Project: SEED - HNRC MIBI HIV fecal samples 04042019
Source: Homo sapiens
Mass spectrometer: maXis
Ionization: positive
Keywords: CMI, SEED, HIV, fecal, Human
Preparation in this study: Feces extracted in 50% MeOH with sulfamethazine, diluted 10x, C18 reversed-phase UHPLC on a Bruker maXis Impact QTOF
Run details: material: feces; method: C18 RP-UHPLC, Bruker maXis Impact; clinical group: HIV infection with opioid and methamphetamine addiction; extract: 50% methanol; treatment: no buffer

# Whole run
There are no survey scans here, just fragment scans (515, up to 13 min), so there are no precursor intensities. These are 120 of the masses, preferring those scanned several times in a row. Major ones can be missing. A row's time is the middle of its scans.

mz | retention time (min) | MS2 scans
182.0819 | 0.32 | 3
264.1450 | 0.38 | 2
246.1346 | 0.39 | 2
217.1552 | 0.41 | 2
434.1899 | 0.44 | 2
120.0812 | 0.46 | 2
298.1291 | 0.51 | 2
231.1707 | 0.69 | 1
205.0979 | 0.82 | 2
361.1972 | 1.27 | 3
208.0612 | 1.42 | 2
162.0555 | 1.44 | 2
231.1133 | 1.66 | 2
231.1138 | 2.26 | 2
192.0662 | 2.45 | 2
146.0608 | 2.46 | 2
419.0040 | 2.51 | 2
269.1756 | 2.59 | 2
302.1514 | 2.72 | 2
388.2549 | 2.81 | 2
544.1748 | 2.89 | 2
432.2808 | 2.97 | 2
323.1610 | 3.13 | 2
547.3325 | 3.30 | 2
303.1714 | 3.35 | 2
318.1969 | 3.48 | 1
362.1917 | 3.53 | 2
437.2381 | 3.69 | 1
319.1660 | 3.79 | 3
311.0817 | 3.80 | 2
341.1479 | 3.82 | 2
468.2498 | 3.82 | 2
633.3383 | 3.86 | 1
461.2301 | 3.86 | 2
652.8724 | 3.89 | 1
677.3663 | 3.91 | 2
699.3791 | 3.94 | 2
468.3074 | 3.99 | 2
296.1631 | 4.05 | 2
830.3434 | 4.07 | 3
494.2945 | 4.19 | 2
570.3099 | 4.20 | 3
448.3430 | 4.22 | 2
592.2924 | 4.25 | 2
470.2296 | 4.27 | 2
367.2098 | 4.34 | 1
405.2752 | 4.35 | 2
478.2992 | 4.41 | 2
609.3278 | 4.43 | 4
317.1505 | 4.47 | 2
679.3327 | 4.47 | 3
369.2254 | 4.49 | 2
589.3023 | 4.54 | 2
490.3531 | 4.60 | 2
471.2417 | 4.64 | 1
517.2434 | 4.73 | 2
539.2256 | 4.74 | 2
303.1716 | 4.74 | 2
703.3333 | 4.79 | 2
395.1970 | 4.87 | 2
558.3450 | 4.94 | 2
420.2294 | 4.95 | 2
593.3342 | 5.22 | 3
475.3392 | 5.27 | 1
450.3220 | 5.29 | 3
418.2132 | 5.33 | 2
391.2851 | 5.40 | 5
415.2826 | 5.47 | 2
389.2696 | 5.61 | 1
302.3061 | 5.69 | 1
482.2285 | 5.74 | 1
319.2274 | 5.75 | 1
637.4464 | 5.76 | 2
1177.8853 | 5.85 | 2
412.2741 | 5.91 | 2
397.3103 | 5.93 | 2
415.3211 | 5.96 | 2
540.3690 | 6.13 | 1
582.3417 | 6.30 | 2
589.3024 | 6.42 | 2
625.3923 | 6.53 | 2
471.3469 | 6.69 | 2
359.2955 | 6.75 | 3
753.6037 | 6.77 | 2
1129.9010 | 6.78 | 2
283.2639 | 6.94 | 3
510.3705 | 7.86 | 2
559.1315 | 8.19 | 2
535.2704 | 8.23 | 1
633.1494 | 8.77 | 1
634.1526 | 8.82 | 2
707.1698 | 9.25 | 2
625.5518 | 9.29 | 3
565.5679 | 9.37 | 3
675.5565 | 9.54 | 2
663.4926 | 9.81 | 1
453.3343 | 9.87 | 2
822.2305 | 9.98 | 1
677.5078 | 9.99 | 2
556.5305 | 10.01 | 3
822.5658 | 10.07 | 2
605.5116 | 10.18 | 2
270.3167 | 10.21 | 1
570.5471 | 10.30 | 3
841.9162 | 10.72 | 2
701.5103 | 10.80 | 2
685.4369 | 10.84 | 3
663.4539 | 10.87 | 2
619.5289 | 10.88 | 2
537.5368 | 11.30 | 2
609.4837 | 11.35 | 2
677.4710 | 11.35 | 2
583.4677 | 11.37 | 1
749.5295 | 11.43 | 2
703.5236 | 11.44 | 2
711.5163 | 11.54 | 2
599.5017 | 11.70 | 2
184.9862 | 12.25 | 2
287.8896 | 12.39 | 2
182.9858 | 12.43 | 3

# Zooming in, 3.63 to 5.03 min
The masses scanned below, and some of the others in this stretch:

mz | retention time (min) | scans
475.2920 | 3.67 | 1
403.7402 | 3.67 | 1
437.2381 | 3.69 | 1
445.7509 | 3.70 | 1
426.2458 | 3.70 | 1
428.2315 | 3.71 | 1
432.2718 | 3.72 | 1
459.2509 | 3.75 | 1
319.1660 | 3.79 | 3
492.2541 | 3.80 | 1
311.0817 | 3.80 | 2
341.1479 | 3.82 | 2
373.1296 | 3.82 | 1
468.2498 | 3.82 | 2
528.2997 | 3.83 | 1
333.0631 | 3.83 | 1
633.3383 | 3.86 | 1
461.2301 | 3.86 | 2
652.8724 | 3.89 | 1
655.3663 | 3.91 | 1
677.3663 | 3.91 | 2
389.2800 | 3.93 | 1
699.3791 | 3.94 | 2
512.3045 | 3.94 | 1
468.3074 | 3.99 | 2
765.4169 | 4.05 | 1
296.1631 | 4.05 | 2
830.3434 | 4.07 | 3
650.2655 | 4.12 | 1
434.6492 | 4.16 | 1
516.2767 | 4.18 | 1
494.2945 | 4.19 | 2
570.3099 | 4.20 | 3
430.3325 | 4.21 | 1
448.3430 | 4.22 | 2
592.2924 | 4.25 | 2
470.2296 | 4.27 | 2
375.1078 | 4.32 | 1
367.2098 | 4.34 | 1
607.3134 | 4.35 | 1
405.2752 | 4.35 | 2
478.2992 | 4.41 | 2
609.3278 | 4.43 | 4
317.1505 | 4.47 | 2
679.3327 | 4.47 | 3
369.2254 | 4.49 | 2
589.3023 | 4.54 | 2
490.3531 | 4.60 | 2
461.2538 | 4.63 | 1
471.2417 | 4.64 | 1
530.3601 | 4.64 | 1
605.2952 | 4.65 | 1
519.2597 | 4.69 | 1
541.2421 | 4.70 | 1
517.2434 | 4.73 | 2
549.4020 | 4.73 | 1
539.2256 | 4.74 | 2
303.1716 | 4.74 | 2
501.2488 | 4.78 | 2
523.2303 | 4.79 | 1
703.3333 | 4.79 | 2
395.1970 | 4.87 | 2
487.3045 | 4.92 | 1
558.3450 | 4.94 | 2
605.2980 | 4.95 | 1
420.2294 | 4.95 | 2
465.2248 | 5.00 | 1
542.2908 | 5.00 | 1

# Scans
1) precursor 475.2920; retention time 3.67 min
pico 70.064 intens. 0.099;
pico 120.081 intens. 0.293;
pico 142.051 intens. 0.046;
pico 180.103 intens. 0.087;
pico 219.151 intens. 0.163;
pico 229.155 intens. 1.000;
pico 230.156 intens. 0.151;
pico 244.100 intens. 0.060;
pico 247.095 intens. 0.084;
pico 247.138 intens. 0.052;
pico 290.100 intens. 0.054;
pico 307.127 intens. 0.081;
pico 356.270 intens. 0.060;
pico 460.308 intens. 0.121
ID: C25H39N4O5+; most likely C25H38N4O5 as [M+H]+. No structure assigned. Confidence 0.90.
Chance of each structure for C25H38N4O5 [M+H]+: CCC(C)C(NC(=O)C1CCCN1C(=O)C(Cc1ccccc1)NC(=O)C(N)C(C)C)C(=O)O (in silico) 0.08; CC(C)CC(NC(=O)C1CCCN1C(=O)C(Cc1ccccc1)NC(=O)C(N)C(C)C)C(=O)O (in silico) 0.07; none of these 0.85
Annotated peaks: m/z 70.064 C4H8N+; m/z 120.081 C8H10N+; m/z 142.051 C6H8NO3+; m/z 180.103 C10H14NO2+; m/z 219.151 C13H19N2O+; m/z 229.155 C11H21N2O3+; m/z 230.156 C15H20NO+; m/z 356.270 C22H34N3O+

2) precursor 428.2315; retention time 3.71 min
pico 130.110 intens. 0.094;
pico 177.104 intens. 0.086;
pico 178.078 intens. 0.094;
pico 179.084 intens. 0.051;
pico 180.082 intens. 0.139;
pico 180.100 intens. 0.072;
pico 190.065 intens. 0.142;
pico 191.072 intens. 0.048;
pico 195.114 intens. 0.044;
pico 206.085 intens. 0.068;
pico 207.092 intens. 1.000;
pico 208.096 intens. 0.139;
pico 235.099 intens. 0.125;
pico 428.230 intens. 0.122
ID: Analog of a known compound (CCc1nc2c(CC)cn(Cc3ccc(-c4ccccc4-c4nn[nH]n4)cc3)n2n1); mass difference +29.0265, +CH3N. That gives C23H25N9 ([M+H]+). The link is tentative.
Annotated peaks: m/z 180.082 C13H10N+; m/z 190.065 C14H8N+; m/z 207.092 C14H11N2+; m/z 235.099 C14H11N4+; m/z 428.230 precursor

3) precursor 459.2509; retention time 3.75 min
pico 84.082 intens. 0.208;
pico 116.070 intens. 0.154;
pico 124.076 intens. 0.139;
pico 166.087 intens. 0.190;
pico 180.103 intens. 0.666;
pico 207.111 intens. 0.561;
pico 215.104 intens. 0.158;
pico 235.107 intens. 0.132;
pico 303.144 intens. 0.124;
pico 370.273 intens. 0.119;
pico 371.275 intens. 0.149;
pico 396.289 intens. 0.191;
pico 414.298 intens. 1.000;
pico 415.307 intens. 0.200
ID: By mass alone: 116.070 C5H10NO2+, 84.082 C5H10N+. Formula: undetermined. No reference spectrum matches.

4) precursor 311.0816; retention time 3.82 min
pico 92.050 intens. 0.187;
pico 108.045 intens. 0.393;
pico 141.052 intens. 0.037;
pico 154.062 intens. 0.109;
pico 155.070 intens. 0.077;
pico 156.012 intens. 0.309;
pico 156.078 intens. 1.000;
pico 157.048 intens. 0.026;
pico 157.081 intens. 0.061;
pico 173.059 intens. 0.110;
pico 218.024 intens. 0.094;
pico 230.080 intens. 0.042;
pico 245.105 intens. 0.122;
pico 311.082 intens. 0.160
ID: [M+H]+ of C12H14N4O4S, probably Sulfadimethoxine, COc1cc(NS(=O)(=O)c2ccc(N)cc2)nc(OC)n1. Confidence 0.79. Class: Benzene and substituted derivatives.
Chance of each structure for C12H14N4O4S [M+H]+: Sulfadimethoxine, COc1cc(NS(=O)(=O)c2ccc(N)cc2)nc(OC)n1 0.79; sulphamoprine, COc1cc(OC)nc(NS(=O)(=O)c2ccc(N)cc2)n1 0.09; Sulfadoxine, COc1ncnc(NS(=O)(=O)c2ccc(N)cc2)c1OC 0.05; none of these 0.07
Annotated peaks: m/z 92.050 C6H6N+ (piece *c1ccc(N)cc1); m/z 108.045 C6H6NO+; m/z 154.062 C6H8N3O2+ (piece *Nc1cc(OC)nc(OC)n1); m/z 156.012 C6H6NO2S+ (piece *S(=O)(=O)c1ccc(N)cc1); m/z 156.078 C6H10N3O2+ (piece *Nc1cc(OC)nc(OC)n1); m/z 218.024 C6H8N3O4S+ (piece *S(=O)(=O)Nc1cc(OC)nc(OC)n1); m/z 245.105 C12H13N4O2+; m/z 311.082 precursor

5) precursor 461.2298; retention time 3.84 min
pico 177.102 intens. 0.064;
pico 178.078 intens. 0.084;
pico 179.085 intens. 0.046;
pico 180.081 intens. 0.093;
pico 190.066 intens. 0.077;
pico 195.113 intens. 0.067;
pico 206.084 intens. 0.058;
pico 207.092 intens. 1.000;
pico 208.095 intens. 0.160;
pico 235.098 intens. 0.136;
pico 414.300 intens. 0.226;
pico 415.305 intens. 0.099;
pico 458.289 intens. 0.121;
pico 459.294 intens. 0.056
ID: C25H29N6O3+; most likely C25H28N6O3 as [M+H]+. No structure assigned. Confidence 0.96. Class: Benzene and substituted derivatives.
Annotated peaks: m/z 179.085 C14H11+; m/z 180.081 C13H10N+; m/z 190.066 C14H8N+; m/z 195.113 C10H15N2O2+; m/z 207.092 C14H11N2+; m/z 235.098 C14H11N4+

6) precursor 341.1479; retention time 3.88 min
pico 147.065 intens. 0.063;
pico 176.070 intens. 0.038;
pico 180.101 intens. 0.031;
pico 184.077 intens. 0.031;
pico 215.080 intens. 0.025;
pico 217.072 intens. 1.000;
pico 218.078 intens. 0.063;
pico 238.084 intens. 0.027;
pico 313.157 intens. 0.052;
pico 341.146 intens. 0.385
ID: Tentative composition C17H22N2NaO4+. A better scan would help confirm this. Confidence 0.74.
Annotated peaks: m/z 217.072 C10H12NNaO3+•; m/z 341.146 precursor

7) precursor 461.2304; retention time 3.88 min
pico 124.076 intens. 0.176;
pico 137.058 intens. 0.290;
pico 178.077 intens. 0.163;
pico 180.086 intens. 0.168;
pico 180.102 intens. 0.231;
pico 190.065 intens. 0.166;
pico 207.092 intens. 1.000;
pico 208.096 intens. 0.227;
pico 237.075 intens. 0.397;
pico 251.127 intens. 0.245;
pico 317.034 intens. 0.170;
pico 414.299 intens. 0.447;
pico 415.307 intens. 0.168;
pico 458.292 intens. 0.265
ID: C25H29N6O3+; most likely C25H28N6O3 as [M+H]+. No structure assigned. Confidence 0.94.
Chance of each structure for C25H28N6O3 [M+H]+: CCCc1nc(C(C)(C)O)c(C(=O)OC)n1Cc1ccc(-c2ccccc2-c2nn[nH]n2)cc1 0.18; CCCc1nc(CC(C)(C)O)c(C(=O)O)n1Cc1ccc(-c2ccccc2-c2nn[nH]n2)cc1 0.07; CCCc1nc(C(C)O)c(C(=O)OCC)n1Cc1ccc(-c2ccccc2-c2nn[nH]n2)cc1 0.05; none of these 0.70
Annotated peaks: m/z 124.076 C7H10NO+; m/z 180.102 C10H14NO2+; m/z 190.065 C14H8N+; m/z 207.092 C14H11N2+; m/z 237.075 C8H9N6O3+; m/z 251.127 C10H15N6O2+

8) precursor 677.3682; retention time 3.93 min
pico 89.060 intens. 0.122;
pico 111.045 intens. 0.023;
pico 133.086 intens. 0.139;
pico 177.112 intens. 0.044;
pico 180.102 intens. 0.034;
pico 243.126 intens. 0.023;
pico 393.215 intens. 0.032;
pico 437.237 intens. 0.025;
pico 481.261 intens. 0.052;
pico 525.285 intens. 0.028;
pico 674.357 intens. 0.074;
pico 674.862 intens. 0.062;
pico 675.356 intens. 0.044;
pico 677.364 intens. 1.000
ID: By mass alone: 89.060 C4H9O2+. Formula: undetermined. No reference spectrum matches.

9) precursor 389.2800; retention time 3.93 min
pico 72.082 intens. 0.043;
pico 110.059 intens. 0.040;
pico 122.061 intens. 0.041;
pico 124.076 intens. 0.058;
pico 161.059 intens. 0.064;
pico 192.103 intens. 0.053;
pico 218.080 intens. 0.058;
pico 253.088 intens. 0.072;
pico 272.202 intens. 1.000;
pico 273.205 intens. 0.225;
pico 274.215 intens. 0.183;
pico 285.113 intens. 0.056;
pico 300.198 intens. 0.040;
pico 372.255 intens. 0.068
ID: Tentative composition C23H37N2O3+. Confidence 0.72.
Chance of each structure for C23H36N2O3 [M+H]+: o-Hydroxyfinasteride, CC(C)(CO)NC(=O)C1CCC2C3CCC4NC(=O)C=CC4(C)C3CCC12C 0.16; none of these 0.84
Annotated peaks: m/z 72.082 C4H10N+; m/z 110.059 C6H8NO+; m/z 122.061 C7H8NO+; m/z 124.076 C7H10NO+; m/z 192.103 C11H14NO2+; m/z 272.202 C18H26NO+; m/z 372.255 C23H34NO3+

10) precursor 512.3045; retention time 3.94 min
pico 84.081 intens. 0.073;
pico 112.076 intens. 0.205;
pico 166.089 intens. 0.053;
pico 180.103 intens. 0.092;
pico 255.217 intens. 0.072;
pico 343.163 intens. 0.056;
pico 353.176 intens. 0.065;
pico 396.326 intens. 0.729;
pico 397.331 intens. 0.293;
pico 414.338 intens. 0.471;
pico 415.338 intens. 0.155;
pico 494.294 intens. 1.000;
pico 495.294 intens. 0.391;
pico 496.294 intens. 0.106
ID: C27H46NO6S+; most likely C27H45NO6S as [M+H]+. No structure assigned. Confidence 0.79.
Chance of each structure for C27H45NO6S [M+H]+: CC1CNC2C(C)C3C(CC4C5CCC6CC(OS(=O)(=O)O)CCC6(C)C5CCC43C)OC2(O)C1 (in silico) 0.15; none of these 0.85
Annotated peaks: m/z 84.081 C5H10N+; m/z 112.076 C6H10NO+; m/z 180.103 C10H14NO2+; m/z 414.338 C27H44NO2+; m/z 494.294 C27H44NO5S+

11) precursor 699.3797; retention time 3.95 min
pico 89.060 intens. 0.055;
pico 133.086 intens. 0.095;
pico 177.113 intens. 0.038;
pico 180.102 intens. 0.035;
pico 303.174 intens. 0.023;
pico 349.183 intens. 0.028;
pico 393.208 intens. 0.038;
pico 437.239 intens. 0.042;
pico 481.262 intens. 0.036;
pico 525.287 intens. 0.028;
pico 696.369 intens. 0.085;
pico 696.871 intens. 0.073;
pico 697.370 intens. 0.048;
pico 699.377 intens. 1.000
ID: By mass alone: 89.060 C4H9O2+. Formula: undetermined. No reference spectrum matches.

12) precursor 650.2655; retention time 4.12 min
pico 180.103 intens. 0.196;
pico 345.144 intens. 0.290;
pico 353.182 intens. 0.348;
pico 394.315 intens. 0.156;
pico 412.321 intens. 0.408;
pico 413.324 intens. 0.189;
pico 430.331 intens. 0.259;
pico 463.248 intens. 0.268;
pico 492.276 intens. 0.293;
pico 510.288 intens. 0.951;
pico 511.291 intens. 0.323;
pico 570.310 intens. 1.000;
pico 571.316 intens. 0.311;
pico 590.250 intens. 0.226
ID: Mass differences fit SO3 to 570.310. Formula: undetermined. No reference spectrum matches.

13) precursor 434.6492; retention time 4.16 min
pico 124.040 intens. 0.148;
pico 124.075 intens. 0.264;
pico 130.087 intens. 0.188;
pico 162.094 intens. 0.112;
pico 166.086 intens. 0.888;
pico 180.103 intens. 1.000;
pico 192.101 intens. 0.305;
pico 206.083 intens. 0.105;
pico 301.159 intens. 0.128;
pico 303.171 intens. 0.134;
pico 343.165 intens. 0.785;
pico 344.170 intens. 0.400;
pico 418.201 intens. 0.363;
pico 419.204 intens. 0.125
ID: By mass alone: 130.087 C6H12NO2+, 124.040 C6H6NO2+. Formula: undetermined. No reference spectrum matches.

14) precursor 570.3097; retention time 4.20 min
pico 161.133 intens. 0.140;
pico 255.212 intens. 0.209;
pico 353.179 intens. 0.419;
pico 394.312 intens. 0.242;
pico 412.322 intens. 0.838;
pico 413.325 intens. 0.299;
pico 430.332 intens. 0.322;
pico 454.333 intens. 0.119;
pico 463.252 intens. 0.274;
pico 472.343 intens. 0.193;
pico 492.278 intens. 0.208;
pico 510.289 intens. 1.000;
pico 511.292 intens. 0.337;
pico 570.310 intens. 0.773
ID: C29H48NO8S+; most likely C29H47NO8S as [M+H]+. No structure assigned. Confidence 0.93. Class: Steroids and steroid derivatives.
Annotated peaks: m/z 161.133 C12H17+; m/z 255.212 C19H27+; m/z 353.179 C19H29O4S+; m/z 394.312 C27H40NO+; m/z 412.322 C27H42NO2+; m/z 430.332 C27H44NO3+; m/z 454.333 C26H46O6+•; m/z 463.252 C26H39O5S+; m/z 472.343 C29H46NO4+; m/z 492.278 C27H42NO5S+; m/z 510.289 C27H44NO6S+; m/z 570.310 precursor

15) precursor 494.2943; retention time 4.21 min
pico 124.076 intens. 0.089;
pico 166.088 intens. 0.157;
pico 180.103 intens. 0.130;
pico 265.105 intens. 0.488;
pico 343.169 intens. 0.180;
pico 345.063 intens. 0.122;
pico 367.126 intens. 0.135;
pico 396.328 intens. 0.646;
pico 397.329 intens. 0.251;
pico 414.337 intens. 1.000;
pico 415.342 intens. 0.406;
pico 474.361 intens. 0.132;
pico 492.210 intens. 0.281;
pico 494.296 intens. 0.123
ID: Tentative composition C27H44NO5S+. Confidence 0.69.
Annotated peaks: m/z 124.076 C7H10NO+; m/z 180.103 C10H14NO2+; m/z 265.105 C18H17S+; m/z 396.328 C27H42NO+; m/z 414.337 C27H44NO2+; m/z 494.296 precursor

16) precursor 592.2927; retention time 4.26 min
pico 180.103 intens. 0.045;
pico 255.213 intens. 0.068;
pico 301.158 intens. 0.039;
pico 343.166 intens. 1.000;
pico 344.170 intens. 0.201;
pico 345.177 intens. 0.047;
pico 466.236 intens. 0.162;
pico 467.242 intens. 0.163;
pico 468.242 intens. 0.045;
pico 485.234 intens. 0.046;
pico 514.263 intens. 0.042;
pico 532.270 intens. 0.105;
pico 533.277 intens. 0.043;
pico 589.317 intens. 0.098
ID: Elutes with scan 14, and together they fit one molecule, C29H47NO8S, as [M+H]+ there and [M+Na]+ here. So this ion is probably C29H47NNaO8S+.
Annotated peaks: m/z 180.103 C10H14NO2+; m/z 255.213 C19H27+; m/z 485.234 C26H38NaO5S+; m/z 532.270 C27H43NNaO6S+

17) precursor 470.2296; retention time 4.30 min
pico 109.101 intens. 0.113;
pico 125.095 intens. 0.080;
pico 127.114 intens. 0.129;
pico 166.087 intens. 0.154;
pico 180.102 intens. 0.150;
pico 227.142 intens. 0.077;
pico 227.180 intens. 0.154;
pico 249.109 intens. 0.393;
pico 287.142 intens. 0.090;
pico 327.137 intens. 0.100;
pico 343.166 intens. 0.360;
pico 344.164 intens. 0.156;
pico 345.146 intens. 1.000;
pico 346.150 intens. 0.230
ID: By mass alone: 109.101 C8H13+. Ranked ion formulas (unconfirmed): C25H32N3O6+, score 0.36. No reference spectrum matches.

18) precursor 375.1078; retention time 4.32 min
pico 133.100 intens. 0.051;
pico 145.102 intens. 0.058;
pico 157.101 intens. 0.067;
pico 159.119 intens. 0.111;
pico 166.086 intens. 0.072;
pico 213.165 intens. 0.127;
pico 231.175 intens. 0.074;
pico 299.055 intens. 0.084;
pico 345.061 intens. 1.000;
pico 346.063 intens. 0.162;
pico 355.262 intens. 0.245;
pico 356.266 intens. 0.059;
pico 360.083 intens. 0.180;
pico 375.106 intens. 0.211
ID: C19H19O8+; most likely C19H18O8 as [M+H]+. No structure assigned. Confidence 0.97.
Annotated peaks: m/z 145.102 C11H13+; m/z 157.101 C12H13+; m/z 299.055 C16H11O6+; m/z 345.061 C17H13O8+; m/z 360.083 C18H16O8+•; m/z 375.106 precursor

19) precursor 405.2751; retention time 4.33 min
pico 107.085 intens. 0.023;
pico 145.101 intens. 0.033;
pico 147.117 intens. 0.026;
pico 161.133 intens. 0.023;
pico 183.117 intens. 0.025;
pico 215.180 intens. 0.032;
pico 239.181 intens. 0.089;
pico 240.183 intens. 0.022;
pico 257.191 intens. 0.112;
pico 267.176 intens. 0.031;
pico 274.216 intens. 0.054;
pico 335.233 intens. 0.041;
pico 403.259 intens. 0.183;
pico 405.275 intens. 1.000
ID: Ranked ion formulas (unconfirmed): C23H37N2O4+, score 0.69. The first would be C23H36N2O4 as [M+H]+. If C23H37N2O4+: peaks explained: 335.233 C19H31N2O3+, 274.216 C18H28NO+, 257.191 C18H25O+, 239.181 C18H23+, 215.180 C16H23+, 183.117 C14H15+, 161.133 C12H17+, 147.117 C11H15+, 145.101 C11H13+, 107.085 C8H11+. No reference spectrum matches.

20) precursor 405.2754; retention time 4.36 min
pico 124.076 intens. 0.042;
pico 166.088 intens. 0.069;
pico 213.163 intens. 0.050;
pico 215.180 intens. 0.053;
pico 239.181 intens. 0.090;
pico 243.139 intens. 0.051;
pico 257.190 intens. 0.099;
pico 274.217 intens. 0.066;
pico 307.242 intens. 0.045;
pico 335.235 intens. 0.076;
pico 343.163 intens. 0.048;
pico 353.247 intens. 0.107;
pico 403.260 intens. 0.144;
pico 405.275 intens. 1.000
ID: Tentative composition C23H37N2O4+. Confidence 0.54.
Annotated peaks: m/z 124.076 C7H10NO+; m/z 215.180 C16H23+; m/z 239.181 C18H23+; m/z 243.139 C16H19O2+; m/z 257.190 C18H25O+; m/z 274.217 C18H28NO+; m/z 335.235 C19H31N2O3+; m/z 405.275 precursor

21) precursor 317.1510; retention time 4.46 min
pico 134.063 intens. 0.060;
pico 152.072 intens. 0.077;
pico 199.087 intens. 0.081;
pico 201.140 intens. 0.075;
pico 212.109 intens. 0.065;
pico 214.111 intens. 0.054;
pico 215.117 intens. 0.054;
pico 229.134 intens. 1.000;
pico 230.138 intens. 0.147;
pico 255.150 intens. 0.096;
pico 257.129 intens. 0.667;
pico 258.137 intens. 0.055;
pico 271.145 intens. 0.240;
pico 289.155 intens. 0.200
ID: C17H21N2O4+; most likely C17H20N2O4 as [M+H]+. No structure assigned. Confidence 0.95.
Annotated peaks: m/z 199.087 C12H11N2O+; m/z 201.140 C13H17N2+; m/z 212.109 C14H14NO+; m/z 229.134 C14H17N2O+; m/z 255.150 C16H19N2O+; m/z 257.129 C15H17N2O2+; m/z 271.145 C16H19N2O2+; m/z 289.155 C16H21N2O3+

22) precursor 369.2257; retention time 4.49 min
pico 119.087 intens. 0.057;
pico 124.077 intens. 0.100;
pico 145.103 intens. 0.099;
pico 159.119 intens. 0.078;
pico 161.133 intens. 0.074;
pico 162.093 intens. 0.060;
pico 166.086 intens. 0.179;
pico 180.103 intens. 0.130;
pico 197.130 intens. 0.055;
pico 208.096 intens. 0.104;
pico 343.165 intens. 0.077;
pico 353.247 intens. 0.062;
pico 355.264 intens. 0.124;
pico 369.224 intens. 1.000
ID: Tentative composition C18H34NaO6+. This ion alone may not settle the call.

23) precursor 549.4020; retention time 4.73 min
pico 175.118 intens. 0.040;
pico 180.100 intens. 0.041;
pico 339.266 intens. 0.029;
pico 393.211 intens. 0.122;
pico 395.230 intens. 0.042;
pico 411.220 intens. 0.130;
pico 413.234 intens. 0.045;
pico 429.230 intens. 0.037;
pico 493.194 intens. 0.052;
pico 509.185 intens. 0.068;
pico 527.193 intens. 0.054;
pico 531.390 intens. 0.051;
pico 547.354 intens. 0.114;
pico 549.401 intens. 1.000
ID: Tentative composition C30H53N4O5+. A better scan would help confirm this.

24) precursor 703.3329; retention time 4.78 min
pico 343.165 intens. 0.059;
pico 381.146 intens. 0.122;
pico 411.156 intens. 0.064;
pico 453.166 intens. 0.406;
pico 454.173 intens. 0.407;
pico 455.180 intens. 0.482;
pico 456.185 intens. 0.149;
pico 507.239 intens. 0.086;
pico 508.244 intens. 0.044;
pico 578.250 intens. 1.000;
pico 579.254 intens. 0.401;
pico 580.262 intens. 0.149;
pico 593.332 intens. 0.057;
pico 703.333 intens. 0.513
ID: Ranked ion formulas (unconfirmed): C39H45F2N4O6+, score 0.89. The first would be C39H44F2N4O6 as [M+H]+. If C39H45F2N4O6+: peaks explained: 454.173 C28H22F2N3O+, 453.166 C30H23F2O2+, 343.165 C19H23N2O4+. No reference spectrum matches.

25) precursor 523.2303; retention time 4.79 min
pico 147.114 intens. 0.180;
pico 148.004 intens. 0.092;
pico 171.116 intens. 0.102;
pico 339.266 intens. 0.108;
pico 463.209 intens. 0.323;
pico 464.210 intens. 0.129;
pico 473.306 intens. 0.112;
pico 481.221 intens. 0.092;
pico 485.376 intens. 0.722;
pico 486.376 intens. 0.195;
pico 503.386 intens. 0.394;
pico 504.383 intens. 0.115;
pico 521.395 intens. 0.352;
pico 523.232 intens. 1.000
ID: Mass differences fit C2H2O to 481.221, C2H4O2 to 463.209. Formula: undetermined. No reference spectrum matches.

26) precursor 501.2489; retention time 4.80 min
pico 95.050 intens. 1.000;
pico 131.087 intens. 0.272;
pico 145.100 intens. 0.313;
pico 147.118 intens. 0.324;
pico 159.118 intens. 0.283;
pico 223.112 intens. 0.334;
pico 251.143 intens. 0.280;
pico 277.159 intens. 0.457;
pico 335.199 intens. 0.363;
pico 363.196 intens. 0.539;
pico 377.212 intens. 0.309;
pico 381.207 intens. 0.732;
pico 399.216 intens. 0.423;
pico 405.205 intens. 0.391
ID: Tentative composition C28H37O8+. Confidence 0.54.
Annotated peaks: m/z 95.050 C6H7O+; m/z 131.087 C10H11+; m/z 147.118 C11H15+; m/z 159.118 C12H15+; m/z 223.112 C16H15O+; m/z 251.143 C18H19O+; m/z 277.159 C20H21O+; m/z 363.196 C24H27O3+; m/z 377.212 C25H29O3+; m/z 381.207 C24H29O4+; m/z 399.216 C24H31O5+; m/z 405.205 C26H29O4+

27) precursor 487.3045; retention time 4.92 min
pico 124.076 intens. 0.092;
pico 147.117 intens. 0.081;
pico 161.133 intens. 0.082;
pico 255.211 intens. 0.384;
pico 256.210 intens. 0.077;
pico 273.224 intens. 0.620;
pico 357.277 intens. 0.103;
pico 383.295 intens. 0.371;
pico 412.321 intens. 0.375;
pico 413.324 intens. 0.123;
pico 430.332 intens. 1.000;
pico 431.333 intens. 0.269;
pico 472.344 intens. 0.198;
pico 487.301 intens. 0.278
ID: By mass alone: 161.133 C12H17+, 147.117 C11H15+, 124.076 C7H10NO+. Formula: undetermined. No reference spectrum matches.

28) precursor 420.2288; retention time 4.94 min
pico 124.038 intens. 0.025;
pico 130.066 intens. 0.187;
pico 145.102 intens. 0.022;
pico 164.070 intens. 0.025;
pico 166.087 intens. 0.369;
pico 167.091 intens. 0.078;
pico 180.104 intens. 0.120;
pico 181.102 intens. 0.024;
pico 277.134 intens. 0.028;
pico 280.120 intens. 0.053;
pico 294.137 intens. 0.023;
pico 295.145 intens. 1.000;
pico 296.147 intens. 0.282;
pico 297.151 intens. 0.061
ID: Tentative composition C25H30N3O3+. Confidence 0.61.
Annotated peaks: m/z 130.066 C9H8N+; m/z 166.087 C9H12NO2+; m/z 295.145 C18H19N2O2+

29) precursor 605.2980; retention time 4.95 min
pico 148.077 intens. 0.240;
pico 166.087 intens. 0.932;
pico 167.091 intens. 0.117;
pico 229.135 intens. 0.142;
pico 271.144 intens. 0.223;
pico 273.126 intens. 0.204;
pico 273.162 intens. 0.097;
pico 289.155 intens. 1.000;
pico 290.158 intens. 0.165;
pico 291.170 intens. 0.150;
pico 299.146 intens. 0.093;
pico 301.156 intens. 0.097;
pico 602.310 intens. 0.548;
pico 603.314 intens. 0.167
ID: Tentative composition C33H41N4O7+. Confidence 0.87. Class: Tetrapyrroles and derivatives. A better scan would help confirm this.
Annotated peaks: m/z 148.077 C9H10NO+; m/z 166.087 C9H12NO2+; m/z 229.135 C14H17N2O+; m/z 271.144 C16H19N2O2+; m/z 273.126 C18H15N3+•; m/z 273.162 C16H21N2O2+; m/z 289.155 C16H21N2O3+; m/z 291.170 C16H23N2O3+; m/z 301.156 C17H21N2O3+

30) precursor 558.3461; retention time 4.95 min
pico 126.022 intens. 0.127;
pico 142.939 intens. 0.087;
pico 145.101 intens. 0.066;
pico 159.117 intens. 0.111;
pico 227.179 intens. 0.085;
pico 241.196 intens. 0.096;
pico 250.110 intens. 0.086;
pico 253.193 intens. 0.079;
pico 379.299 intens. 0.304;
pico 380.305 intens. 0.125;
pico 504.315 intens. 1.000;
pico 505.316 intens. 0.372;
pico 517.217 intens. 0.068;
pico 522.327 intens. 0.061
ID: C29H52NO7S+; most likely C29H51NO7S as [M+H]+. No structure assigned. Confidence 0.89. Class: Steroids and steroid derivatives.
Chance of each structure for C29H51NO7S [M+H]+: CC(CCCC(C)C1CCC2C3C(O)CC4CC(O)CCC4(C)C3CC(O)C12C)C(=O)NCCS(=O)(=O)O 0.44; none of these 0.56
Annotated peaks: m/z 126.022 C2H8NO3S+; m/z 145.101 C11H13+; m/z 159.117 C12H15+; m/z 241.196 C18H25+; m/z 250.110 C10H20NO4S+; m/z 379.299 C27H39O+; m/z 504.315 C29H46NO4S+; m/z 522.327 C29H48NO5S+

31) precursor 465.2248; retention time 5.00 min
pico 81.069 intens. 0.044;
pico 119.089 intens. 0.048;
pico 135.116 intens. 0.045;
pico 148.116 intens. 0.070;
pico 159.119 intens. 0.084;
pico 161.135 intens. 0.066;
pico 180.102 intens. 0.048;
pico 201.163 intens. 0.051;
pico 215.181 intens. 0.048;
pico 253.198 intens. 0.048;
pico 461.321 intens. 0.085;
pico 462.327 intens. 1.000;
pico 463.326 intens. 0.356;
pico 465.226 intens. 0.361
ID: Tentative composition C26H34NaO6+. This ion alone may not settle the call. Some main peaks are unassigned, so the spectrum may be mixed.

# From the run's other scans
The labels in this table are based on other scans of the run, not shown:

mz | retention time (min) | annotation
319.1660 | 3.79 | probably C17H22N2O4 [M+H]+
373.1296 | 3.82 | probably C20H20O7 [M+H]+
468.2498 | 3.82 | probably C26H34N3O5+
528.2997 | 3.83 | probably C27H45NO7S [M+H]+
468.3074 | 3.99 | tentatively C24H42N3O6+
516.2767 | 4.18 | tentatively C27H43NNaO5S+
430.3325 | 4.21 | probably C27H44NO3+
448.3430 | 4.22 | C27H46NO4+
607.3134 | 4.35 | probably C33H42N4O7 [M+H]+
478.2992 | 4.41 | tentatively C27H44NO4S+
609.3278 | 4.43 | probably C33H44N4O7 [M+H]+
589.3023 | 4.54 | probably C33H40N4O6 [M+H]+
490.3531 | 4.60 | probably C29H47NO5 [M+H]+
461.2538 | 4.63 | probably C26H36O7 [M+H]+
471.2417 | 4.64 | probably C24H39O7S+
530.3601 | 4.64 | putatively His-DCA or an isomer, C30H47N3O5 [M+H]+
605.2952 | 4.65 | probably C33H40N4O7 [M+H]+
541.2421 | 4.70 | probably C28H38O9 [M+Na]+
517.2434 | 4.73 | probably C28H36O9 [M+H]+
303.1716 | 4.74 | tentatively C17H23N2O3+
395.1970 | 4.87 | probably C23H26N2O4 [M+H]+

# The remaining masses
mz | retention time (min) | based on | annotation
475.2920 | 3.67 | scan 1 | probably C25H38N4O5 [M+H]+
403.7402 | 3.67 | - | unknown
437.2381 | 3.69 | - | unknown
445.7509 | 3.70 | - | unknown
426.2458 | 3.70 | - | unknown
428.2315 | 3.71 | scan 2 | probably C23H25N9 [M+H]+
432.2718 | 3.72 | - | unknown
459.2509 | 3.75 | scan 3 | unknown
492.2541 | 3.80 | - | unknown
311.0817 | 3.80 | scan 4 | likely Sulfadimethoxine, C12H14N4O4S [M+H]+, often an added standard
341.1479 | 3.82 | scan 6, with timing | probably [M+Na]+ of the molecule that gives 319.1660 (C17H22N2O4)
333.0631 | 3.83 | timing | probably [M+Na]+ of the molecule that gives 311.0817 (likely Sulfadimethoxine), often an added standard
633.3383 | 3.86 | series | likely a PEG-type polymer or detergent, in a series with steps of C2H4O
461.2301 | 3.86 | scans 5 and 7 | probably C25H28N6O3 [M+H]+
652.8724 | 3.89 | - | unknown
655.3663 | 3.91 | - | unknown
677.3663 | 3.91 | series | likely a PEG-type polymer or detergent, in a series with steps of C2H4O
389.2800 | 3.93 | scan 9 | tentatively C23H37N2O3+
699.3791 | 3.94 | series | likely a PEG-type polymer or detergent, in a series with steps of C2H4O
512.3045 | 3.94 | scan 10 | probably C27H45NO6S [M+H]+
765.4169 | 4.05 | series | likely a PEG-type polymer or detergent, in a series with steps of C2H4O
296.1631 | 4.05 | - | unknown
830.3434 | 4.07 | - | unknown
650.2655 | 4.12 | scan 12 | unknown
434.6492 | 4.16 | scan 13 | unknown
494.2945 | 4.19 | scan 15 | tentatively C27H44NO5S+
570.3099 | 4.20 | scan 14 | probably C29H47NO8S [M+H]+
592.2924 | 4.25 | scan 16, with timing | probably [M+Na]+ of the molecule that gives 570.3099 (C29H47NO8S)
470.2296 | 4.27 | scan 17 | unknown
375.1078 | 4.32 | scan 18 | probably C19H18O8 [M+H]+
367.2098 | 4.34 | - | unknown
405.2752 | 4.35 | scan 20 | tentatively C23H37N2O4+
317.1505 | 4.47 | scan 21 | probably C17H20N2O4 [M+H]+
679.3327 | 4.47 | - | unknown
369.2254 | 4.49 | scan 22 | tentatively C18H34NaO6+
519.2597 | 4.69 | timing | probably [M+H]+ of the molecule that gives 541.2421 (C28H38O9)
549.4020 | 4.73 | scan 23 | tentatively C30H53N4O5+
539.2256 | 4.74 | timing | probably [M+Na]+ of the molecule that gives 517.2434 (C28H36O9)
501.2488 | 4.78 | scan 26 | tentatively C28H37O8+
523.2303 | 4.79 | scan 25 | unknown
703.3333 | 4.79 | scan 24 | unknown
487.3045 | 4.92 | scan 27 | unknown
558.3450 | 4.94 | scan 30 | probably C29H51NO7S [M+H]+
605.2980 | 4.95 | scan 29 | tentatively C33H41N4O7+
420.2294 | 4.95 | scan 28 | tentatively C25H30N3O3+
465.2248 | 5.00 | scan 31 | tentatively C26H34NaO6+ (the spectrum may be mixed)
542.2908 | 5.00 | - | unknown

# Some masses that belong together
- At 3.79 min, 2 masses probably come from one molecule, C17H22N2O4: 319.1660 [M+H]+ and 341.1479 [M+Na]+.
- At 3.80 min, 2 masses probably come from one molecule, likely Sulfadimethoxine (C12H14N4O4S), often an added standard: 311.0817 [M+H]+ and 333.0631 [M+Na]+.
- At 4.20 min, 2 masses probably come from one molecule, C29H47NO8S: 570.3099 [M+H]+ and 592.2924 [M+Na]+.
- At 4.70 min, 2 masses probably come from one molecule, C28H38O9: 541.2421 [M+Na]+ and 519.2597 [M+H]+.
- At 4.73 min, 2 masses probably come from one molecule, C28H36O9: 517.2434 [M+H]+ and 539.2256 [M+Na]+.